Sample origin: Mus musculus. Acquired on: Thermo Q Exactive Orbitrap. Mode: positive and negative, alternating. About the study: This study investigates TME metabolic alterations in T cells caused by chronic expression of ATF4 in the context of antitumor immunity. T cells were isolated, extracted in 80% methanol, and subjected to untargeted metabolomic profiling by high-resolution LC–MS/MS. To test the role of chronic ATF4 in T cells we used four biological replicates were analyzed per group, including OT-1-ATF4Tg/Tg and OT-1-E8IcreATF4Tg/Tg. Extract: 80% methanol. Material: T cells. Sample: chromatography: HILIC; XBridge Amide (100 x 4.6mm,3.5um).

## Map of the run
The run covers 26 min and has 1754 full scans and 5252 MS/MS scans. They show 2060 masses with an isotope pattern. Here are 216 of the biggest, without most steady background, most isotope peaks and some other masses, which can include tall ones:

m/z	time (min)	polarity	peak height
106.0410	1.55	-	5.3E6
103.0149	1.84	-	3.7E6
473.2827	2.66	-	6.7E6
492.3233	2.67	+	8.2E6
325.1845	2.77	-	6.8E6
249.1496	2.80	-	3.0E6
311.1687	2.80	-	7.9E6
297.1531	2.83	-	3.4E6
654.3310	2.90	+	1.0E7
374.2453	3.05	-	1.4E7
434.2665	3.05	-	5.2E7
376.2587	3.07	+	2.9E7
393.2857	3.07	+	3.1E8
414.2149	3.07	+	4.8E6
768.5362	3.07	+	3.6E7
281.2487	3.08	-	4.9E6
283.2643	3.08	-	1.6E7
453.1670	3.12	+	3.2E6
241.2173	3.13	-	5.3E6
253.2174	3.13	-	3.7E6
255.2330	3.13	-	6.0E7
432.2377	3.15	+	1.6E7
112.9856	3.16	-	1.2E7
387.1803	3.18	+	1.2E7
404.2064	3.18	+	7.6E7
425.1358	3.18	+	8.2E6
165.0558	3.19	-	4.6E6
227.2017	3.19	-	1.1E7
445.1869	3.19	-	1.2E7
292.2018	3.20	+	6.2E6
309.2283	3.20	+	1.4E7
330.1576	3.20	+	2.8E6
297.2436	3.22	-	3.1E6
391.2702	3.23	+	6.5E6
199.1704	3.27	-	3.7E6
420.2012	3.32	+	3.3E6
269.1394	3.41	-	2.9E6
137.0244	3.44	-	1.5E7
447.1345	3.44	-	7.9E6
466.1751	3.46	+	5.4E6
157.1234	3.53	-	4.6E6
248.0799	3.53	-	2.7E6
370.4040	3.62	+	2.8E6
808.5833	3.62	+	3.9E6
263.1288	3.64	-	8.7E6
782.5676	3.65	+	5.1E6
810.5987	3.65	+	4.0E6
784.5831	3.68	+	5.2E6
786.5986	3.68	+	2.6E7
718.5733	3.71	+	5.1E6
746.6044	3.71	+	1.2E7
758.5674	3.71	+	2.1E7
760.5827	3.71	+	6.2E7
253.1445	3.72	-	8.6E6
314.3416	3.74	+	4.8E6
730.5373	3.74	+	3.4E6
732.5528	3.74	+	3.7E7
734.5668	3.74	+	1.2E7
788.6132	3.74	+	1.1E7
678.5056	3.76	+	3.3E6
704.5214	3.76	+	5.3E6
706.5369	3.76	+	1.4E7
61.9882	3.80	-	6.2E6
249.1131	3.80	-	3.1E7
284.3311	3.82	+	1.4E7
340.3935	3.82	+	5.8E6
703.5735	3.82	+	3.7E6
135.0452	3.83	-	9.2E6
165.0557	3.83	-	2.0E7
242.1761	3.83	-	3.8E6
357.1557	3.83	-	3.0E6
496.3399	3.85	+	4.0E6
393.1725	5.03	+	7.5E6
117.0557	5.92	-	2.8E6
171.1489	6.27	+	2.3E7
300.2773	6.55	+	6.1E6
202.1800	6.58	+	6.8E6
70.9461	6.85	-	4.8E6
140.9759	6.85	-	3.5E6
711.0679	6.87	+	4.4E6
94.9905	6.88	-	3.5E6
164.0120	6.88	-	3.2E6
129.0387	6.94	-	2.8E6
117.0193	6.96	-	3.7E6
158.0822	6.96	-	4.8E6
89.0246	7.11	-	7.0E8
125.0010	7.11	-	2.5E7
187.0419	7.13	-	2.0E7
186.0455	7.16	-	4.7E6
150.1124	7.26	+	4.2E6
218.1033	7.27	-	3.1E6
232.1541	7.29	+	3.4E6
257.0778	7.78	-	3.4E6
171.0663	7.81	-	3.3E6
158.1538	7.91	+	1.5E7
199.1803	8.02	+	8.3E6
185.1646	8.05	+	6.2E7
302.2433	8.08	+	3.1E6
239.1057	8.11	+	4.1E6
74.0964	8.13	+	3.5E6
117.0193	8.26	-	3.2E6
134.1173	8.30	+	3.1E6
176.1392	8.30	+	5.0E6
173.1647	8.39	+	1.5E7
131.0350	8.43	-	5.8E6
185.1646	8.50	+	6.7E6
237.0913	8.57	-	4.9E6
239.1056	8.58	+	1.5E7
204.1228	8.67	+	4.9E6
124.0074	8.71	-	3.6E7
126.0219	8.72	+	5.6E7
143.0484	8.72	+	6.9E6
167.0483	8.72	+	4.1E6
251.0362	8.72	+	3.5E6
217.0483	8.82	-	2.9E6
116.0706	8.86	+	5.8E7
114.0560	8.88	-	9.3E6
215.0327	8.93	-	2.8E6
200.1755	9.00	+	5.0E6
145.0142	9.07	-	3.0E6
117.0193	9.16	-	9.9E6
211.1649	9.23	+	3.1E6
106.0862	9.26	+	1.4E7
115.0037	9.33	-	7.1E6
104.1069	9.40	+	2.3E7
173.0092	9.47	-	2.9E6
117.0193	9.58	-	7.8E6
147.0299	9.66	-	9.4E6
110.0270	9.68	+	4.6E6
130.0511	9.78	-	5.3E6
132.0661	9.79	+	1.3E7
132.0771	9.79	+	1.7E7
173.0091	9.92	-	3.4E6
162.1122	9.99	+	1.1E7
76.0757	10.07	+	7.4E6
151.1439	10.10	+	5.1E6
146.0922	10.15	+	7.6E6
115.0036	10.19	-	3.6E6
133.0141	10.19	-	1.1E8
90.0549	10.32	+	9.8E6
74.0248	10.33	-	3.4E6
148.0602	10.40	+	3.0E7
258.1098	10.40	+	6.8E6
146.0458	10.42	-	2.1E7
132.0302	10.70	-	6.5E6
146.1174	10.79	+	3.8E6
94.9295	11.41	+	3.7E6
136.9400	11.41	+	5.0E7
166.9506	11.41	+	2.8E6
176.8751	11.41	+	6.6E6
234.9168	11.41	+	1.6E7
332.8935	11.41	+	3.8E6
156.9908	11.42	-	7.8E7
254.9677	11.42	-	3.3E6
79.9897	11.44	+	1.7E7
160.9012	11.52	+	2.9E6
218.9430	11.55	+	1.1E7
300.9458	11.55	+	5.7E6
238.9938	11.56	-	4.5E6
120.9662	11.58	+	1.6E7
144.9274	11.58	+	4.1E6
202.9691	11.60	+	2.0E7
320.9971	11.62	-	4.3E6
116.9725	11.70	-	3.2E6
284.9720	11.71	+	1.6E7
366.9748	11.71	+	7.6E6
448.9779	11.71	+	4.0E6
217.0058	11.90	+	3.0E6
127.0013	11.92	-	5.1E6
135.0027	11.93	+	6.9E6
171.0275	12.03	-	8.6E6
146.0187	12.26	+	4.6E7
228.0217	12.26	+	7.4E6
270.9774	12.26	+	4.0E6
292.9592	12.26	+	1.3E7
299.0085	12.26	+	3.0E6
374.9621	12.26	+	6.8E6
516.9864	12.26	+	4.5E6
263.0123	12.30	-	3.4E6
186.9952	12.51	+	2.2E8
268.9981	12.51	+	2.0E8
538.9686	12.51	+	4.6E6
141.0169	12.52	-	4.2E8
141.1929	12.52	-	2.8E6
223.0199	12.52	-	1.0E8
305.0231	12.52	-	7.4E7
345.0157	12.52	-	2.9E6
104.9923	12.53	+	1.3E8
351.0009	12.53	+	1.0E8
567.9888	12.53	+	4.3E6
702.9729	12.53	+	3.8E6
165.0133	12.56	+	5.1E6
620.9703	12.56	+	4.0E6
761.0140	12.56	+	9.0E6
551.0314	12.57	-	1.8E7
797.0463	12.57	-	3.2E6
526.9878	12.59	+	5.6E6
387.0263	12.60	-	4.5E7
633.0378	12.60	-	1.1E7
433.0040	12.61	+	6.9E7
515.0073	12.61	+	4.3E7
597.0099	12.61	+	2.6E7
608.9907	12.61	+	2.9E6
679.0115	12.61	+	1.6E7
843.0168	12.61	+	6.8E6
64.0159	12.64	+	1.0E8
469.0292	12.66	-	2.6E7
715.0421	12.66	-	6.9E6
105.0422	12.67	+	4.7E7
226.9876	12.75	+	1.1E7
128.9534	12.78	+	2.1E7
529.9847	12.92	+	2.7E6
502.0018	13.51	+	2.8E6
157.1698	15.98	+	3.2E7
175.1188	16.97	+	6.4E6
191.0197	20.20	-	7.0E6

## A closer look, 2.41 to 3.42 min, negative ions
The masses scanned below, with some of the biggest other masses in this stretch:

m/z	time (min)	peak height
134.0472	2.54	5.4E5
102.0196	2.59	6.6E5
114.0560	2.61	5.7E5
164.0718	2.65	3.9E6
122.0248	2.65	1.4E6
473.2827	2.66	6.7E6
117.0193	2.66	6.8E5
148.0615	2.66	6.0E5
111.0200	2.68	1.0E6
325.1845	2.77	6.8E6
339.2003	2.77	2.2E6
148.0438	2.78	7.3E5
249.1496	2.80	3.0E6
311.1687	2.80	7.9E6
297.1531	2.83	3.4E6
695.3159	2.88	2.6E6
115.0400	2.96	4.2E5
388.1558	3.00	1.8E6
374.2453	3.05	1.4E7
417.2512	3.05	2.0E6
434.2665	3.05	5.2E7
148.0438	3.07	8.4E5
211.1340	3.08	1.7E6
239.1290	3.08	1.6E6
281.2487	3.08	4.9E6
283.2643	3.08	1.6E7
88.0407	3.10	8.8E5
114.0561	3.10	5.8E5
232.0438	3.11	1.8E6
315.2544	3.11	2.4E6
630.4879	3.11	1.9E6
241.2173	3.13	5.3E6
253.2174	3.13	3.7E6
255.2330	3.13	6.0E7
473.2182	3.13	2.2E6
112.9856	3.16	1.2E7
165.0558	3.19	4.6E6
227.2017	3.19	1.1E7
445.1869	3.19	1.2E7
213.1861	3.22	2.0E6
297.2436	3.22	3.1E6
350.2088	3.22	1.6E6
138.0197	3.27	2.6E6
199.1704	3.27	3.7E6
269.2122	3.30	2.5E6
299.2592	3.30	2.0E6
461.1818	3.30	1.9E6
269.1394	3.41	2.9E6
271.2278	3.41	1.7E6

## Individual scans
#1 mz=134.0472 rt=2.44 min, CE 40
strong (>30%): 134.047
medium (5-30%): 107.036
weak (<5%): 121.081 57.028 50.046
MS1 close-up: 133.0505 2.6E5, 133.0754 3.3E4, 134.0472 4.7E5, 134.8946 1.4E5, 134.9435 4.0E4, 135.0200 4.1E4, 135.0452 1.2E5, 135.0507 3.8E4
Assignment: The ion is C5H4N5-.
Peak assignments:
134.047: C5H4N5- (precursor)
107.036: C4H3N4- loss of HCN

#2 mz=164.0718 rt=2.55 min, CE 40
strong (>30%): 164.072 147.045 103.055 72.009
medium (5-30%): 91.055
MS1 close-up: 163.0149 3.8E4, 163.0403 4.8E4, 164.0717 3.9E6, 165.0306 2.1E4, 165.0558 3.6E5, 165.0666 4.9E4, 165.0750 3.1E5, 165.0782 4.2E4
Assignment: Phenylalanine, NC(Cc1ccccc1)C(=O)O or a close isomer (C9H11NO2, [M-H]-).
Peak assignments:
164.072: C9H10NO2- (precursor)
147.045: C9H7O2- loss of NH3
103.055: C8H7- loss of CH3NO2
91.055: C7H7- loss of C2H3NO2
72.009: C2H2NO2- loss of C7H8
Possible structures for C9H11NO2 [M-H]- (probability):
Phenylalanine, NC(Cc1ccccc1)C(=O)O (0.48)
something else (0.52)

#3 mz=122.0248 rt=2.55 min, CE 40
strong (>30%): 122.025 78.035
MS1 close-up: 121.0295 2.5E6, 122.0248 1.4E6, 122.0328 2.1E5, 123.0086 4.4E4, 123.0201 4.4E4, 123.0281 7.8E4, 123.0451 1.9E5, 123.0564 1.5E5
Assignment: C6H4NO2-; most likely C6H5NO2 as [M-H]-. No structure assigned.
Peak assignments:
122.025: C6H4NO2- (precursor)
78.035: C5H4N- loss of CO2
Possible structures for C6H5NO2 [M-H]- (probability):
nicotinic acid, O=C(O)c1cccnc1 (0.18)
Isonicotinic acid, O=C(O)c1ccncc1 (0.10)
something else (0.72)

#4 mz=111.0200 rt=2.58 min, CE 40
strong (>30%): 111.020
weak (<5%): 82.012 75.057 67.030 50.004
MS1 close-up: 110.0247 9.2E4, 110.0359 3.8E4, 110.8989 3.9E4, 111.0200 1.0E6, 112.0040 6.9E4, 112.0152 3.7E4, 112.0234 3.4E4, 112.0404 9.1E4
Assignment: The ion is C4H3N2O2-.
Peak assignments:
111.020: C4H3N2O2- (precursor)
67.030: C3H3N2- loss of CO2
50.004: C3N- loss of CH3NO2

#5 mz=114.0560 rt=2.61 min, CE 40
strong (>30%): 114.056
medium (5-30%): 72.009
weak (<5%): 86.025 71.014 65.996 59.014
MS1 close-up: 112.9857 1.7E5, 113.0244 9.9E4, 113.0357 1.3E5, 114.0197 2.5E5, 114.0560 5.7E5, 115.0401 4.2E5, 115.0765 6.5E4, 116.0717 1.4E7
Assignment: C5H8NO2-; most likely C5H9NO2 as [M-H]-. No structure assigned.
Peak assignments:
114.056: C5H8NO2- (precursor)
86.025: C3H4NO2- loss of C2H4
72.009: C2H2NO2- loss of C3H6
71.014: C3H3O2- loss of C2H5N
59.014: C2H3O2- loss of C3H5N

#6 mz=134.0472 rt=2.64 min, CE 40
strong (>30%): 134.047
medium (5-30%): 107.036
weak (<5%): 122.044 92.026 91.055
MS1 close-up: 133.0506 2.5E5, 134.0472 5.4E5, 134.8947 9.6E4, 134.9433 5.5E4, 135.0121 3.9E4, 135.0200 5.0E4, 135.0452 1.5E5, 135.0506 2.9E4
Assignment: The ion is C5H4N5-.
Peak assignments:
134.047: C5H4N5- (precursor)
107.036: C4H3N4- loss of HCN
92.026: C4H2N3- loss of CH2N2

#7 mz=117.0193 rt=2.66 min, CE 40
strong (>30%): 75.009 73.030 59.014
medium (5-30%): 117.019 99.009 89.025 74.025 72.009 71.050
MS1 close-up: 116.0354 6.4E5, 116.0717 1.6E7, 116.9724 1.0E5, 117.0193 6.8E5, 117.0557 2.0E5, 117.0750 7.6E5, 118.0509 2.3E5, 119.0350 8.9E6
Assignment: C4H5O4-; most likely C4H6O4 as [M-H]-. No structure assigned.
Peak assignments:
117.019: C4H5O4- (precursor)
99.009: C4H3O3- loss of H2O
89.025: C3H5O3- loss of CO
75.009: C2H3O3- loss of C2H2O
73.030: C3H5O2- loss of CO2
59.014: C2H3O2- loss of C2H2O2
Possible structures for C4H6O4 [M-H]- (probability):
Succinic acid, O=C(O)CCC(=O)O (0.36)
something else (0.64)

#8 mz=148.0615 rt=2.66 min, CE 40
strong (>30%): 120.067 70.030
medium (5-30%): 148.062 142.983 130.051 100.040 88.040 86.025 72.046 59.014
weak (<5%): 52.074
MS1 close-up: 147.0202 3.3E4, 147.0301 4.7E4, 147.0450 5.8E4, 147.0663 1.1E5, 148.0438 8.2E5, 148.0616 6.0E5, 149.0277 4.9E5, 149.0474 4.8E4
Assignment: The ion is C5H10NO4-.
Peak assignments:
148.062: C5H10NO4- (precursor)
130.051: C5H8NO3- loss of H2O
120.067: C4H10NO3- loss of CO
100.040: C4H6NO2- loss of CH4O2
88.040: C3H6NO2- loss of C2H4O2
86.025: C3H4NO2- loss of C2H6O2
72.046: C3H6NO- loss of C2H4O3
70.030: C3H4NO- loss of C2H6O3
59.014: C2H3O2- loss of C3H7NO2

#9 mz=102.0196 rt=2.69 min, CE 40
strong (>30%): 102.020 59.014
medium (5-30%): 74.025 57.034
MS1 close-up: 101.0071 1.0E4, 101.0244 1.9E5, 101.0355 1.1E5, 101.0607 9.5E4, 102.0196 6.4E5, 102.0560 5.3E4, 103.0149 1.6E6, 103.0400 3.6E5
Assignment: C3H4NO3-; most likely C3H5NO3 as [M-H]-. No structure assigned.
Peak assignments:
102.020: C3H4NO3- (precursor)
74.025: C2H4NO2- loss of CO
59.014: C2H3O2- loss of HNCO
Possible structures for C3H5NO3 [M-H]- (probability):
N-formyl-N-hydroxyacetamide, CC(=O)N(O)C=O (0.15)
N-formylglycine, O=CNCC(=O)O (0.09)
3-hydroxy-2-oxopropanamide, NC(=O)C(=O)CO (in silico) (0.03)
something else (0.73)

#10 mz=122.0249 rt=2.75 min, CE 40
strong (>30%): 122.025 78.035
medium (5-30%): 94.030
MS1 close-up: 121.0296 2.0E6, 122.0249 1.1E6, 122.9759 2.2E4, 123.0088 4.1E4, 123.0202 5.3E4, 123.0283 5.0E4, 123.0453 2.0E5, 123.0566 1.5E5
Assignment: C6H4NO2-; most likely C6H5NO2 as [M-H]-. No structure assigned.
Peak assignments:
122.025: C6H4NO2- (precursor)
94.030: C5H4NO- loss of CO
78.035: C5H4N- loss of CO2

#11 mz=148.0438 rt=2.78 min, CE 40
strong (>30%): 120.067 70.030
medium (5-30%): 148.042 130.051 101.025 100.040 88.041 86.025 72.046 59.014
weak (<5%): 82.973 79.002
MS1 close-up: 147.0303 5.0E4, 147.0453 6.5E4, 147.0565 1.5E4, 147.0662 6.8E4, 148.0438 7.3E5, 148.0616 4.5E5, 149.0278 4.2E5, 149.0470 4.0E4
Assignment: The ion is C5H10NO2S-.
Peak assignments:
148.042: C5H10NO2S- (precursor)
100.040: C4H6NO2- loss of CH4S
88.041: C3H6NO2- loss of C2H4S
86.025: C3H4NO2- loss of C2H6S
72.046: C3H6NO- loss of C2H4OS
70.030: C3H4NO- loss of C2H6OS
59.014: C2H3O2- loss of C3H7NS

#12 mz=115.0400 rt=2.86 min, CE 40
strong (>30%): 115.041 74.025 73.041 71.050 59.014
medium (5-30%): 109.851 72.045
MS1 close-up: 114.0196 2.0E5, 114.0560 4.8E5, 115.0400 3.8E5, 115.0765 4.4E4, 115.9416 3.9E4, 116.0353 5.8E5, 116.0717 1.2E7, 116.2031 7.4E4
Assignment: The ion is C5H7O3-.

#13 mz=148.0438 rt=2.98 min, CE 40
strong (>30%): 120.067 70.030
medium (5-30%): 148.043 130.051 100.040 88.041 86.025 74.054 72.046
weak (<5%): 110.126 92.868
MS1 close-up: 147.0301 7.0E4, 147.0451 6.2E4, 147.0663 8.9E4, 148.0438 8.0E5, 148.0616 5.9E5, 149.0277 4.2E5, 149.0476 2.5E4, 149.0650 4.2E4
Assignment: The ion is C5H10NO2S-.
Peak assignments:
148.043: C5H10NO2S- (precursor)
100.040: C4H6NO2- loss of CH4S
88.041: C3H6NO2- loss of C2H4S
86.025: C3H4NO2- loss of C2H6S
72.046: C3H6NO- loss of C2H4OS
70.030: C3H4NO- loss of C2H6OS

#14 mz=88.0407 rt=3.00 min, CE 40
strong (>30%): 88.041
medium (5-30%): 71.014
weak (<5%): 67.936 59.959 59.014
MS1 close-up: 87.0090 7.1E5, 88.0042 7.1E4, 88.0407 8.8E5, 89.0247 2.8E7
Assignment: C3H6NO2-; most likely C3H7NO2 as [M-H]-. No structure assigned.
Peak assignments:
88.041: C3H6NO2- (precursor)
71.014: C3H3O2- loss of NH3
59.014: C2H3O2- loss of CH3N
Possible structures for C3H7NO2 [M-H]- (probability):
beta-Alanine, NCCC(=O)O (0.48)
Alanine, CC(N)C(=O)O (0.03)
something else (0.49)

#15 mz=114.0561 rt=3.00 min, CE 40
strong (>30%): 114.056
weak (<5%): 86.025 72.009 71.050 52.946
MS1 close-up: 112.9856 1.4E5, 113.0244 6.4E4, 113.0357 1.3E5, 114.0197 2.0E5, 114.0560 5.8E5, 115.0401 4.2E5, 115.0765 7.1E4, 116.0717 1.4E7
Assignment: C5H8NO2-; most likely C5H9NO2 as [M-H]-. No structure assigned.
Peak assignments:
114.056: C5H8NO2- (precursor)
86.025: C3H4NO2- loss of C2H4
72.009: C2H2NO2- loss of C3H6
71.050: C4H7O- loss of HNCO

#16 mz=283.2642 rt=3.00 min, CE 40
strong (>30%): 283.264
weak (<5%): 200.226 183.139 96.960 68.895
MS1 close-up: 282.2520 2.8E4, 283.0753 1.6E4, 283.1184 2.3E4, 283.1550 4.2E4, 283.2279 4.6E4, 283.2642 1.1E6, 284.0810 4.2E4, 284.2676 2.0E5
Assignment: The ion is C18H35O2-.

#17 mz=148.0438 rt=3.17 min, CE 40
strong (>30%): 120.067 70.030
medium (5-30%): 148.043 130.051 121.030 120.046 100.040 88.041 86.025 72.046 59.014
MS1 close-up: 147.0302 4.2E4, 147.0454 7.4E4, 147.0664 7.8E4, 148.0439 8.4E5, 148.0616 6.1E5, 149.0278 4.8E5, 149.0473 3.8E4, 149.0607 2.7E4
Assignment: The ion is C5H10NO2S-.
Peak assignments:
148.043: C5H10NO2S- (precursor)
100.040: C4H6NO2- loss of CH4S
88.041: C3H6NO2- loss of C2H4S
86.025: C3H4NO2- loss of C2H6S
72.046: C3H6NO- loss of C2H4OS
70.030: C3H4NO- loss of C2H6OS
59.014: C2H3O2- loss of C3H7NS

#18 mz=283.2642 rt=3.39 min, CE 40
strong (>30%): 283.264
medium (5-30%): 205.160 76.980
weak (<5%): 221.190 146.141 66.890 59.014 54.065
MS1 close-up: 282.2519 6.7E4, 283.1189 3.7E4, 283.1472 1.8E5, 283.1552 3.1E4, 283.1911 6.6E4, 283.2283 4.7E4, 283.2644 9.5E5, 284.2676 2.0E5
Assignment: Best ion formula, uncertain: C18H35O2-. This scan alone may not settle the call.

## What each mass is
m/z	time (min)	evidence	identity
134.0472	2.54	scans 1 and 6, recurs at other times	C5H4N5- (perhaps background, or a peak's tail)
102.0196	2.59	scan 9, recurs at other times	probably C3H5NO3 [M-H]- (perhaps background, or a peak's tail)
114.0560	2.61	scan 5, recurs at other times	probably C5H9NO2 [M-H]- (perhaps background, or a peak's tail)
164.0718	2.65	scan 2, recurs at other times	Phenylalanine or an isomer, C9H11NO2 [M-H]- (perhaps background, or a peak's tail)
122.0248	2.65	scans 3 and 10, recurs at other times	probably C6H5NO2 [M-H]- (perhaps background, or a peak's tail)
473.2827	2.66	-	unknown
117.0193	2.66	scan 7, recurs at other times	probably C4H6O4 [M-H]- (perhaps background, or a peak's tail)
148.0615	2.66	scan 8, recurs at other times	C5H10NO4- (perhaps background, or a peak's tail)
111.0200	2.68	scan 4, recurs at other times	C4H3N2O2- (perhaps background, or a peak's tail)
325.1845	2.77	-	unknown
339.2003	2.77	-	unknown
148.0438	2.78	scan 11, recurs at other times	C5H10NO2S- (perhaps background, or a peak's tail)
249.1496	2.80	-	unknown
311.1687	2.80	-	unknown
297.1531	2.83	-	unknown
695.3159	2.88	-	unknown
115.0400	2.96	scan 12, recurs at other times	probably C5H7O3- (perhaps background, or a peak's tail)
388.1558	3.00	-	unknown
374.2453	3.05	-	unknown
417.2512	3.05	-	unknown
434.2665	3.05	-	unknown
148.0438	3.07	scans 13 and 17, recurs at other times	C5H10NO2S- (perhaps background, or a peak's tail)
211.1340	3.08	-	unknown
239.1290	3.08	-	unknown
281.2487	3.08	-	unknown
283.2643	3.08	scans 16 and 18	probably C18H35O2-
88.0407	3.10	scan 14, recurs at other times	probably C3H7NO2 [M-H]- (perhaps background, or a peak's tail)
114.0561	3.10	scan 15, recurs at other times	probably C5H9NO2 [M-H]- (perhaps background, or a peak's tail)
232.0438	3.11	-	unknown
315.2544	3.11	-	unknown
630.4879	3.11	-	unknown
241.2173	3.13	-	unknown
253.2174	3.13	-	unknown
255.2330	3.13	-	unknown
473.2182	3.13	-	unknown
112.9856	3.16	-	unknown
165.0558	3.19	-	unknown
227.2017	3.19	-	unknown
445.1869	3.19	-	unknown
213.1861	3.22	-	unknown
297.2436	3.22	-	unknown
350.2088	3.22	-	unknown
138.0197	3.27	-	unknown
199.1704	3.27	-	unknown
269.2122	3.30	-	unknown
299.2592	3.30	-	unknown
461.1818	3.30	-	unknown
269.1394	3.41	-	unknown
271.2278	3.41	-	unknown